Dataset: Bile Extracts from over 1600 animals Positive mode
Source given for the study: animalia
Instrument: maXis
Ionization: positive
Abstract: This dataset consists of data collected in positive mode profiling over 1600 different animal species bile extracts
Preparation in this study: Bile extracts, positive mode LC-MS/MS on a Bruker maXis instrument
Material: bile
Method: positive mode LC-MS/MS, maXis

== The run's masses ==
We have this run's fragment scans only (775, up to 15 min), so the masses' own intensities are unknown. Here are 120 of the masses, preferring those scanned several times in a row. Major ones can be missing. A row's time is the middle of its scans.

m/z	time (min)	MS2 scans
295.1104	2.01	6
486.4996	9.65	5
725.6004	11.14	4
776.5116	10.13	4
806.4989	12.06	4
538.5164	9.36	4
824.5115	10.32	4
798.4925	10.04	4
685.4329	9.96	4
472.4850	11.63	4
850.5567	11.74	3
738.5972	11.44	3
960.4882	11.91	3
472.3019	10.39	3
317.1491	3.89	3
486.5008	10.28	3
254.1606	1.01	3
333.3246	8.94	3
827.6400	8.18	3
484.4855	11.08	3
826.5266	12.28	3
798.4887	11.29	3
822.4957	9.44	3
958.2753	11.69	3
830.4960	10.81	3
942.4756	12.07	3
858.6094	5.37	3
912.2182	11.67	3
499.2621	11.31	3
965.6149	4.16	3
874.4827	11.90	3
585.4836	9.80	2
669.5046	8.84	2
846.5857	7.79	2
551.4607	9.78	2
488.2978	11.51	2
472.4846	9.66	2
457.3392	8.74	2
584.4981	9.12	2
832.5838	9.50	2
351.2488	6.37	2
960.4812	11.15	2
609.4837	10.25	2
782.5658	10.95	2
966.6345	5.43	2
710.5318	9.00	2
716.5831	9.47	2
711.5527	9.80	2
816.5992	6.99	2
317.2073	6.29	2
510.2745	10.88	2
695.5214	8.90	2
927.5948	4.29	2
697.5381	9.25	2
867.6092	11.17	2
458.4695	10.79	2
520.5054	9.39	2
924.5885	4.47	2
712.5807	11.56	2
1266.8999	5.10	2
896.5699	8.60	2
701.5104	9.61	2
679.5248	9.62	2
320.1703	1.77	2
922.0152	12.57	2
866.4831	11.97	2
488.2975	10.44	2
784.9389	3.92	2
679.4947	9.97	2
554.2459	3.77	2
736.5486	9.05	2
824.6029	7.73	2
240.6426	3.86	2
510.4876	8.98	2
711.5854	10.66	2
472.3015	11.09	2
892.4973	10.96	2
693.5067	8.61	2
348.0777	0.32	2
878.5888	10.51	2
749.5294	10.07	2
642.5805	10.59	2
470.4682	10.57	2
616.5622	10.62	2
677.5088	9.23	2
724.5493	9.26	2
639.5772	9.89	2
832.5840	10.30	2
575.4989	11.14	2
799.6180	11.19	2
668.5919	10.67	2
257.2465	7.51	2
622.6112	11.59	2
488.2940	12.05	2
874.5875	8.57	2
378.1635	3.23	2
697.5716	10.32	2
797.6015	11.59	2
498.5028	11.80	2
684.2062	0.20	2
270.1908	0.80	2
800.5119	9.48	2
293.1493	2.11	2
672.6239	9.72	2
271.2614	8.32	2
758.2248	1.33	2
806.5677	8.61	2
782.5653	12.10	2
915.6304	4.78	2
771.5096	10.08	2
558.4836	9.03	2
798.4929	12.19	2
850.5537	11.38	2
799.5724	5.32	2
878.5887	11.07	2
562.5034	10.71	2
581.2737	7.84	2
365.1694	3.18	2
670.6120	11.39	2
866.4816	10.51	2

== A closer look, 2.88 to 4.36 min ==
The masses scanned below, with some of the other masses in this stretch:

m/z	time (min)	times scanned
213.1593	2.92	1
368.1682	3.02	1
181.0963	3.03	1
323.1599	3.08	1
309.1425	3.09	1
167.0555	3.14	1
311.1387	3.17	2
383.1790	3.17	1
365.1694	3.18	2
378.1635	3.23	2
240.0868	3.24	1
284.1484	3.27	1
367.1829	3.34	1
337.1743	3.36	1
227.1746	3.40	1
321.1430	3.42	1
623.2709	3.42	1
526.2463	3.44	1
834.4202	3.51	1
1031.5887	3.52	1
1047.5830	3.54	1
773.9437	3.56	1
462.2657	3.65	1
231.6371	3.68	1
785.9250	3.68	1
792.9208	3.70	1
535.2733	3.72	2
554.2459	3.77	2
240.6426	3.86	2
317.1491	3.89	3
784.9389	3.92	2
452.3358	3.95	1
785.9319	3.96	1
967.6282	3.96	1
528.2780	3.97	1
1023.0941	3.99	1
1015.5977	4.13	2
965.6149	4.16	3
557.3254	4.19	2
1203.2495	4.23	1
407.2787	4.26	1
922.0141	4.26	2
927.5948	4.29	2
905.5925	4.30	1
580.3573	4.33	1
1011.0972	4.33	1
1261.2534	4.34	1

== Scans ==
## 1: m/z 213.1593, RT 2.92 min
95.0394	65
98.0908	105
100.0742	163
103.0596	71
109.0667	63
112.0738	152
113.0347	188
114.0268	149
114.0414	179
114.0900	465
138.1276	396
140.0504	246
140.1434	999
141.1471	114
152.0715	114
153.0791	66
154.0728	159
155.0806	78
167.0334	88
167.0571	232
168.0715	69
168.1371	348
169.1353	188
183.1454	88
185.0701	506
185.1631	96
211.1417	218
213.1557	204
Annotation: Tentative composition C11H21N2O2+. Confidence 0.66.
Assigned peaks:
- 185.1631 C10H21N2O+ loss of CO
- 168.1371 C10H18NO+ loss of CH3NO
- 155.0806 C7H11N2O2+ loss of C4H10
- 140.1434 C9H18N+ loss of C2H3NO2
- 138.1276 C9H16N+ loss of C2H5NO2
- 114.0900 C6H12NO+ loss of C5H9NO
- 113.0347 C4H5N2O2+
- 112.0738 C6H10NO+
- 100.0742 C5H10NO+
Structure candidates for C11H20N2O2 [M+H]+, most likely first:
- Brivaracetam, CCCC1CC(=O)N(C(CC)C(N)=O)C1 38%
- 3-[(2S)-butan-2-yl]-6-propan-2-ylpiperazine-2,5-dione, CCC(C)C1NC(=O)C(C(C)C)NC1=O 6%
- not listed 56%

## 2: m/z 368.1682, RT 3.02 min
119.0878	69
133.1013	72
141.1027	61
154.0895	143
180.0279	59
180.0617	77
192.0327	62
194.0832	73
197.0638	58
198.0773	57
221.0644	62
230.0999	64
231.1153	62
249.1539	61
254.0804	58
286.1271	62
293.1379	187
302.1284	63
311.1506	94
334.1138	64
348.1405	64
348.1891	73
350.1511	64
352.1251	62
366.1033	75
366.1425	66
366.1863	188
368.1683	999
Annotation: Neutral losses: C2H5NO2 to 293.1379. Small ions: 133.1013 C10H13+.

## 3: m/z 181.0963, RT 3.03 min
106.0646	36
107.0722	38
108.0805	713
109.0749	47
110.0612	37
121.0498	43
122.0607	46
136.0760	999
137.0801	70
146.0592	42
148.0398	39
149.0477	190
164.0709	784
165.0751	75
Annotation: Composition C9H13N2O2+; not identified further. Confidence 1.00.
Assigned peaks:
- 164.0709 C9H10NO2+ loss of NH3
- 146.0592 C9H8NO+ loss of H2O + NH3
- 136.0760 C8H10NO+ loss of CH3NO
- 122.0607 C7H8NO+ loss of C2H5NO
- 109.0749 C6H9N2+ loss of C3H4O2
- 108.0805 C7H10N+ loss of C2H3NO2

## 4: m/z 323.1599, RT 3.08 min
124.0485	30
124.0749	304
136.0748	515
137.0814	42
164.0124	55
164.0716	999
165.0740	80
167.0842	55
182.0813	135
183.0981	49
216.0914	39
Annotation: Composition C16H23N2O5+; not identified further. Confidence 0.98.
Assigned peaks:
- 183.0981 C5H15N2O5+
- 182.0813 C9H12NO3+
- 167.0842 C13H11+
- 164.0716 C9H10NO2+
- 137.0814 C5H13O4+
- 136.0748 C8H10NO+
- 124.0749 C7H10NO+

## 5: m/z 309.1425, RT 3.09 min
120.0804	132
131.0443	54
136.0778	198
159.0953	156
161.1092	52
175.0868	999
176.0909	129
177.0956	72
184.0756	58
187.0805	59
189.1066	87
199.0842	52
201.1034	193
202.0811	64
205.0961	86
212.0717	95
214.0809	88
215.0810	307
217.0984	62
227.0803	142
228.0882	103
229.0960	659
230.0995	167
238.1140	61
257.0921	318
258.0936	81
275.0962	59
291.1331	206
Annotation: Neutral losses: H2O to 291.1331. Candidate ion formulas, none certain: C15H21N2O5+ 0.64. Top candidate: [M+H]+ of C15H20N2O5. If C15H21N2O5+: assigned product ions: 291.1331 C15H19N2O4+, 257.0921 C14H13N2O3+, 229.0960 C13H13N2O2+, 227.0803 C13H11N2O2+, 217.0984 C12H13N2O2+, 215.0810 C12H11N2O2+, 212.0717 C13H10NO2+, 205.0961 C11H13N2O2+, 201.1034 C12H13N2O+, 199.0842 C12H11N2O+, 184.0756 C12H10NO+, 175.0868 C10H11N2O+, 131.0443 C4H7N2O3+, 120.0804 C8H10N+.

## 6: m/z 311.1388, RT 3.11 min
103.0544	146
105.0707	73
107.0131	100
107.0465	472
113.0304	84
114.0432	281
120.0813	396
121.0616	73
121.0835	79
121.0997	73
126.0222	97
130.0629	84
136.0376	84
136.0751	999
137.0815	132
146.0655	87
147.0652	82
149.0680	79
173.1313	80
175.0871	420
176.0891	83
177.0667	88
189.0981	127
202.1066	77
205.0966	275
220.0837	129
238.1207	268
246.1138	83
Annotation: Tentative composition C18H19N2O3+. Confidence 0.58.
Assigned peaks:
- 246.1138 C14H16NO3+ loss of C4H3N
- 238.1207 C16H16NO+ loss of C2H3NO2
- 205.0966 C11H13N2O2+
- 177.0667 C9H9N2O2+
- 175.0871 C10H11N2O+
- 136.0751 C8H10NO+
- 136.0376 C7H6NO2+
- 121.0997 C9H13+
- 121.0616 C3H9N2O3+
- 120.0813 C8H10N+
- 107.0465 C2H7N2O3+
- 105.0707 C8H9+
- 103.0544 C8H7+
Structure candidates for C18H18N2O3 [M+H]+, most likely first:
- cyclo(L-Tyr-Phe), O=C1NC(Cc2ccc(O)cc2)C(=O)NC1Cc1ccccc1 34%
- not listed 66%

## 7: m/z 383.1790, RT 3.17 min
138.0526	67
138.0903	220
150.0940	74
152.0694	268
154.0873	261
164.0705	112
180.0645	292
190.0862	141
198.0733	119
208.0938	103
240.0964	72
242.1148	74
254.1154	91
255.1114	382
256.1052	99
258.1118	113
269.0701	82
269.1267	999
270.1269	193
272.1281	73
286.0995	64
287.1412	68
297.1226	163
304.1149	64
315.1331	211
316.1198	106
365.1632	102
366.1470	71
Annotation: Small ions: 154.0873 C8H12NO2+. Candidate ion formulas, none certain: C18H27N2O7+ 0.20.

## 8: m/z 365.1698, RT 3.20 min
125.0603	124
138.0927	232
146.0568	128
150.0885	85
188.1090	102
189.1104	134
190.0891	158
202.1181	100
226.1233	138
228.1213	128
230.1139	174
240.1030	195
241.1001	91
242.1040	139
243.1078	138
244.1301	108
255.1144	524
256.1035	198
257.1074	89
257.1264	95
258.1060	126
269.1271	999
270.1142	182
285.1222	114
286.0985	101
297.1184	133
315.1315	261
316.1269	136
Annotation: Small ions: 138.0927 C8H12NO+. Candidate ion formulas, none certain: C18H25N2O6+ 0.18.

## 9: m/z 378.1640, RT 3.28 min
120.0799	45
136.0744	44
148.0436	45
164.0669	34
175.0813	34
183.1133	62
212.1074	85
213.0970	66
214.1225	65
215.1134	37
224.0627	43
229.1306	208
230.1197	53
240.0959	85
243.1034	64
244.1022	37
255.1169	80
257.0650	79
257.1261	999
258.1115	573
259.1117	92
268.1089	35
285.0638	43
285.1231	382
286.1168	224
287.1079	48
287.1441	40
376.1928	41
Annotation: Candidate ion formulas, none certain: C15H28N3O6S+ 0.08.

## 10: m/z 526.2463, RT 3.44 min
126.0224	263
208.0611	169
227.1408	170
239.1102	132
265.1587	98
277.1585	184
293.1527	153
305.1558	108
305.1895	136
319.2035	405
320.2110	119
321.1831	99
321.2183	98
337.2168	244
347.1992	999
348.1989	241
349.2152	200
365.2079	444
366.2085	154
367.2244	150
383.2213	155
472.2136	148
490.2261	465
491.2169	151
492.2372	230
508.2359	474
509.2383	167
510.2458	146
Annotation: Tentative composition C26H40NO8S+. Confidence 0.67. Likely class: Steroids and steroid derivatives.
Assigned peaks:
- 508.2359 C26H38NO7S+ loss of H2O
- 490.2261 C26H36NO6S+ loss of 2 H2O
- 472.2136 C26H34NO5S+ loss of 3 H2O
- 367.2244 C24H31O3+
- 365.2079 C24H29O3+
- 321.2183 C23H29O+
- 319.2035 C23H27O+
- 305.1895 C19H29OS+
- 293.1527 C17H25O2S+
- 227.1408 C16H19O+
- 126.0224 C2H8NO3S+

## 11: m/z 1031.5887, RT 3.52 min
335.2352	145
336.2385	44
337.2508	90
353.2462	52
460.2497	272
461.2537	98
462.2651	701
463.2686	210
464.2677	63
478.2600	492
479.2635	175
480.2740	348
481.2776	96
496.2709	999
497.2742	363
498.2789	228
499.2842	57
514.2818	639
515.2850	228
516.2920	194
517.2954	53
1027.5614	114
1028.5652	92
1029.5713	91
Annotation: Tentative composition C52H91N2O14S2+. Confidence 0.69.

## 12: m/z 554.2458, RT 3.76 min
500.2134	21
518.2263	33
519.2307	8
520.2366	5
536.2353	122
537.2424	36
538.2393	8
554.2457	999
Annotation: Neutral losses: H2O to 536.2353, 2 H2O to 518.2263, 3 H2O to 500.2134. Candidate ion formulas, none certain: C23H40NO14+ 0.47; C29H36N3O8+ 0.11.

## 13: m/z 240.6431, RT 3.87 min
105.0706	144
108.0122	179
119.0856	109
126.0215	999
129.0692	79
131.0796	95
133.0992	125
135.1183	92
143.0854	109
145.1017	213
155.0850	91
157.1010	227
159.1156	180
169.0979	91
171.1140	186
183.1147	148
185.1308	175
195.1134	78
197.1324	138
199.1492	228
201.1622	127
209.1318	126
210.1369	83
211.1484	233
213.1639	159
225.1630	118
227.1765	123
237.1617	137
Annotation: No confident match or formula.

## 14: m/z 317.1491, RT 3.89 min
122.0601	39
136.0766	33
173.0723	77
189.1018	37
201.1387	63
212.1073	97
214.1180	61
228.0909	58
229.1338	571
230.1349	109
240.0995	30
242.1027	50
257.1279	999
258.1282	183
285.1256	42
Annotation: Ion C17H21N2O4+, likely [M+H]+ of C17H20N2O4; structure open. Confidence 0.86.
Assigned peaks:
- 285.1256 C16H17N2O3+ loss of CH4O
- 257.1279 C15H17N2O2+ loss of C2H4O2
- 229.1338 C14H17N2O+ loss of C3H4O3
- 212.1073 C14H14NO+
- 201.1387 C13H17N2+
- 173.0723 C10H9N2O+

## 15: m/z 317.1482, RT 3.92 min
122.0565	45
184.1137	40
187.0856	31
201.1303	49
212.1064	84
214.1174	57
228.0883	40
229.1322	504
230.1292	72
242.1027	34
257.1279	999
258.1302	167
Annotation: Ion C17H21N2O4+, likely [M+H]+ of C17H20N2O4; structure open. Confidence 0.85.
Assigned peaks:
- 257.1279 C15H17N2O2+ loss of C2H4O2
- 229.1322 C14H17N2O+ loss of C3H4O3
- 212.1064 C14H14NO+
- 184.1137 C13H14N+

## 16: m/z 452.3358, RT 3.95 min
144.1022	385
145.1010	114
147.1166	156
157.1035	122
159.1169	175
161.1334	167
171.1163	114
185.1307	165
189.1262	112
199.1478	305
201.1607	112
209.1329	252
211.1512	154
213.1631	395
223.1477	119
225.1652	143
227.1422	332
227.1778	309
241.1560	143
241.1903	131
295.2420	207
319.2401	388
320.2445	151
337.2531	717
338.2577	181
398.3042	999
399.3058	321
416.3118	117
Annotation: Composition C26H46NO5+; not identified further. Confidence 1.00. Likely class: Steroids and steroid derivatives.
Assigned peaks:
- 416.3118 C26H42NO3+ loss of 2 H2O
- 398.3042 C26H40NO2+ loss of 3 H2O
- 337.2531 C24H33O+
- 319.2401 C24H31+
- 241.1560 C17H21O+
- 227.1778 C17H23+
- 227.1422 C16H19O+
- 225.1652 C17H21+
- 223.1477 C17H19+
- 213.1631 C16H21+
- 209.1329 C16H17+
- 199.1478 C15H19+
- 189.1262 C13H17O+
- 185.1307 C14H17+
- 171.1163 C13H15+
- 161.1334 C12H17+
- 159.1169 C12H15+
- 147.1166 C11H15+
- 145.1010 C11H13+
- 144.1022 C7H14NO2+

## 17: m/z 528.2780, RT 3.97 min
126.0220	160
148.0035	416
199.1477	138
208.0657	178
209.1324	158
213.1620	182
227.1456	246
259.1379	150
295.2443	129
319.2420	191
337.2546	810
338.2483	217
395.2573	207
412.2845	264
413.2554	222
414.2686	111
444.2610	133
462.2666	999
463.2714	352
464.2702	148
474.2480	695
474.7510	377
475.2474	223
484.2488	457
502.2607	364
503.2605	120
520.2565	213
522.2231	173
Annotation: Neutral losses: 3 H2O to 474.2480.

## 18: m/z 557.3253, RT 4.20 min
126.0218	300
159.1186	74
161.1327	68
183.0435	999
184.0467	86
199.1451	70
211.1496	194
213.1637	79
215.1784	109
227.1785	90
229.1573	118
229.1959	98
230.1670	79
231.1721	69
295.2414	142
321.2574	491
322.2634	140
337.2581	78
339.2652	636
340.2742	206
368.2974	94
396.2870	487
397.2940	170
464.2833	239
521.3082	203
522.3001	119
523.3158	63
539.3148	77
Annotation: Level 3: C28H48N2O7S | [M+H]+ | CC(CCC(=O)NCC(=O)NCCS(=O)(=O)O)C1CCC2C3CCC4CC(O)CCC4(C)C3CC(O)C12C or isomer.
Assigned peaks:
- 521.3082 C28H45N2O5S+ loss of 2 H2O
- 396.2870 C26H38NO2+
- 229.1573 C16H21O+
- 227.1785 C17H23+
- 215.1784 C16H23+
- 213.1637 C16H21+
- 199.1451 C10H19N2O2+
- 161.1327 C12H17+
- 159.1186 C9H19S+
- 126.0218 C2H8NO3S+

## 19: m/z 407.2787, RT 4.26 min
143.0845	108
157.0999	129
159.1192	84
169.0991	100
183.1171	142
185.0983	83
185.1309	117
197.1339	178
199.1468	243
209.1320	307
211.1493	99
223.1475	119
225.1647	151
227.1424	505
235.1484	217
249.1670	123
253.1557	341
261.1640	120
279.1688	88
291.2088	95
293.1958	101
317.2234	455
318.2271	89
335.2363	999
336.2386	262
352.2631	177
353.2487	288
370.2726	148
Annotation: Tentatively 7-Ketodeoxycholic acid, CC(CCC(=O)O)C1CCC2C3C(=O)CC4CC(O)CCC4(C)C3CC(O)C12C or a related isomer (C24H38O5, [M+H]+). Confidence 0.58. Likely class: Steroids and steroid derivatives.
Assigned peaks:
- 353.2487 C24H33O2+ loss of 3 H2O
- 335.2363 C24H31O+
- 317.2234 C24H29+
- 291.2088 C22H27+
- 249.1670 C12H25O5+
- 223.1475 C17H19+
- 211.1493 C16H19+
- 209.1320 C16H17+
- 199.1468 C15H19+
- 197.1339 C15H17+
- 185.1309 C14H17+
- 183.1171 C14H15+
- 169.0991 C13H13+
- 157.0999 C12H13+
- 143.0845 C11H11+
Structure candidates for C24H38O5 [M+H]+, most likely first:
- 7-Ketodeoxycholic acid, CC(CCC(=O)O)C1CCC2C3C(=O)CC4CC(O)CCC4(C)C3CC(O)C12C 49%
- CC(CCC(=O)O)C1CC(=O)C2C3CCC4CC(O)CCC4(C)C3CC(O)C12C 5%
- not listed 46%

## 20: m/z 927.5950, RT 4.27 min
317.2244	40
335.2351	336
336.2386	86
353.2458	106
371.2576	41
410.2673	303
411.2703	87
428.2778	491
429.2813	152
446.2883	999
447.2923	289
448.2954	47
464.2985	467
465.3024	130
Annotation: Tentative composition C52H83N2O12+. Confidence 0.86. Likely class: Steroids and steroid derivatives.
Assigned peaks:
- 446.2883 C26H40NO5+
- 428.2778 C26H38NO4+
- 410.2673 C26H36NO3+
- 371.2576 C24H35O3+

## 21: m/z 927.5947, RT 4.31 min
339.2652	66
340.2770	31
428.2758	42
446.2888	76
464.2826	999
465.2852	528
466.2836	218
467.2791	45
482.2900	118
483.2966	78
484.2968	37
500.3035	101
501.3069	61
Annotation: Tentative composition C52H83N2O12+. This scan alone may not settle the call. Confidence 0.84.
Assigned peaks:
- 446.2888 C26H40NO5+
- 428.2758 C26H38NO4+
Structure candidates for C26H41NO6 [2M+H]+, most likely first:
- 7-oxo-glycodeoxycholate, CC(CCC(=O)NCC(=O)O)C1CCC2C3C(=O)CC4CC(O)CCC4(C)C3CC(O)C12C 29%
- not listed 71%

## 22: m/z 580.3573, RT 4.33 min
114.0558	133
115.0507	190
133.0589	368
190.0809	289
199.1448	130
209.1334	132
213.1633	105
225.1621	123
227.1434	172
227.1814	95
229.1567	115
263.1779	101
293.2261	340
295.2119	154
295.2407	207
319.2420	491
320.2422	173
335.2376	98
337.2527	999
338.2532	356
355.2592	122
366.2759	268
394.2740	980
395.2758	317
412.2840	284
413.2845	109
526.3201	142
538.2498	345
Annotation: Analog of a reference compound (CC(CCC(=O)NCC(=O)NCC(=O)O)C1CCC2C3C(O)CC4CC(O)CCC4(C)C3CC(O)C12C); mass difference +57.0215, +C2H3NO. Formula C30H49N3O8, [M+H]+. The scaffold is a hypothesis.
Assigned peaks:
- 526.3201 C30H44N3O5+ loss of 3 H2O
- 337.2527 C24H33O+
- 320.2422 C16H34NO5+
- 295.2407 C22H31+
- 293.2261 C22H29+
- 229.1567 C16H21O+
- 227.1434 C16H19O+
- 225.1621 C17H21+
- 213.1633 C16H21+
- 209.1334 C16H17+
- 199.1448 C10H19N2O2+
- 190.0809 C6H12N3O4+
- 133.0589 C4H9N2O3+
- 114.0558 C5H8NO2+

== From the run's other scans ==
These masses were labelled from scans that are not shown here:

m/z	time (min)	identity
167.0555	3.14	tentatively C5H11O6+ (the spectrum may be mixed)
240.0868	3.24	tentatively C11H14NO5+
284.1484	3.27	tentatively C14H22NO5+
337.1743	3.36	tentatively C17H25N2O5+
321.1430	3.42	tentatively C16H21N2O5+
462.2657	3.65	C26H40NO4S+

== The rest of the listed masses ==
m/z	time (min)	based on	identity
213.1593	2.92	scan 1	tentatively C11H21N2O2+
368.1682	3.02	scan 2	not assigned
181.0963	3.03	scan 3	C9H13N2O2+
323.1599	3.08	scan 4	C16H23N2O5+
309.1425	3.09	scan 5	not assigned
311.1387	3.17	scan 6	tentatively C18H19N2O3+
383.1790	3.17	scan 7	not assigned
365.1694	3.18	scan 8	not assigned
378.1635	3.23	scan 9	not assigned
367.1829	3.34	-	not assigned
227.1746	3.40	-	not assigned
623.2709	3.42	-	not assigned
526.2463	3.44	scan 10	tentatively C26H40NO8S+
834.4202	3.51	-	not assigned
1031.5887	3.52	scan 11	tentatively C52H91N2O14S2+
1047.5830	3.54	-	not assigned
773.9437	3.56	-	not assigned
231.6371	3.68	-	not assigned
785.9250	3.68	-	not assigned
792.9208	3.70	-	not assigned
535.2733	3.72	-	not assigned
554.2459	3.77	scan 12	not assigned
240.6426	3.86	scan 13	not assigned
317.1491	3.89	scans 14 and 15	probably C17H20N2O4 [M+H]+
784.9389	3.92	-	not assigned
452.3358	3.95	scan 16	C26H46NO5+
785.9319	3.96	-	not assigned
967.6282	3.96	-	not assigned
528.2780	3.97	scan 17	not assigned
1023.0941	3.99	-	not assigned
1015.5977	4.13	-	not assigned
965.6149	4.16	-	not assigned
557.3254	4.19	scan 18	tentatively CC(CCC(=O)NCC(=O)NCCS(=O)(=O)O)C1CCC2C3CCC4CC(O)CCC4(C)C3CC(O)C12C or an isomer, C28H48N2O7S [M+H]+
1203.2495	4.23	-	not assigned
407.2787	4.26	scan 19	tentatively 7-Ketodeoxycholic acid or an isomer, C24H38O5 [M+H]+
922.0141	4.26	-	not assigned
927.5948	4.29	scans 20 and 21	tentatively C52H83N2O12+
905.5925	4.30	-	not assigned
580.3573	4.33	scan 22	probably C30H49N3O8 [M+H]+
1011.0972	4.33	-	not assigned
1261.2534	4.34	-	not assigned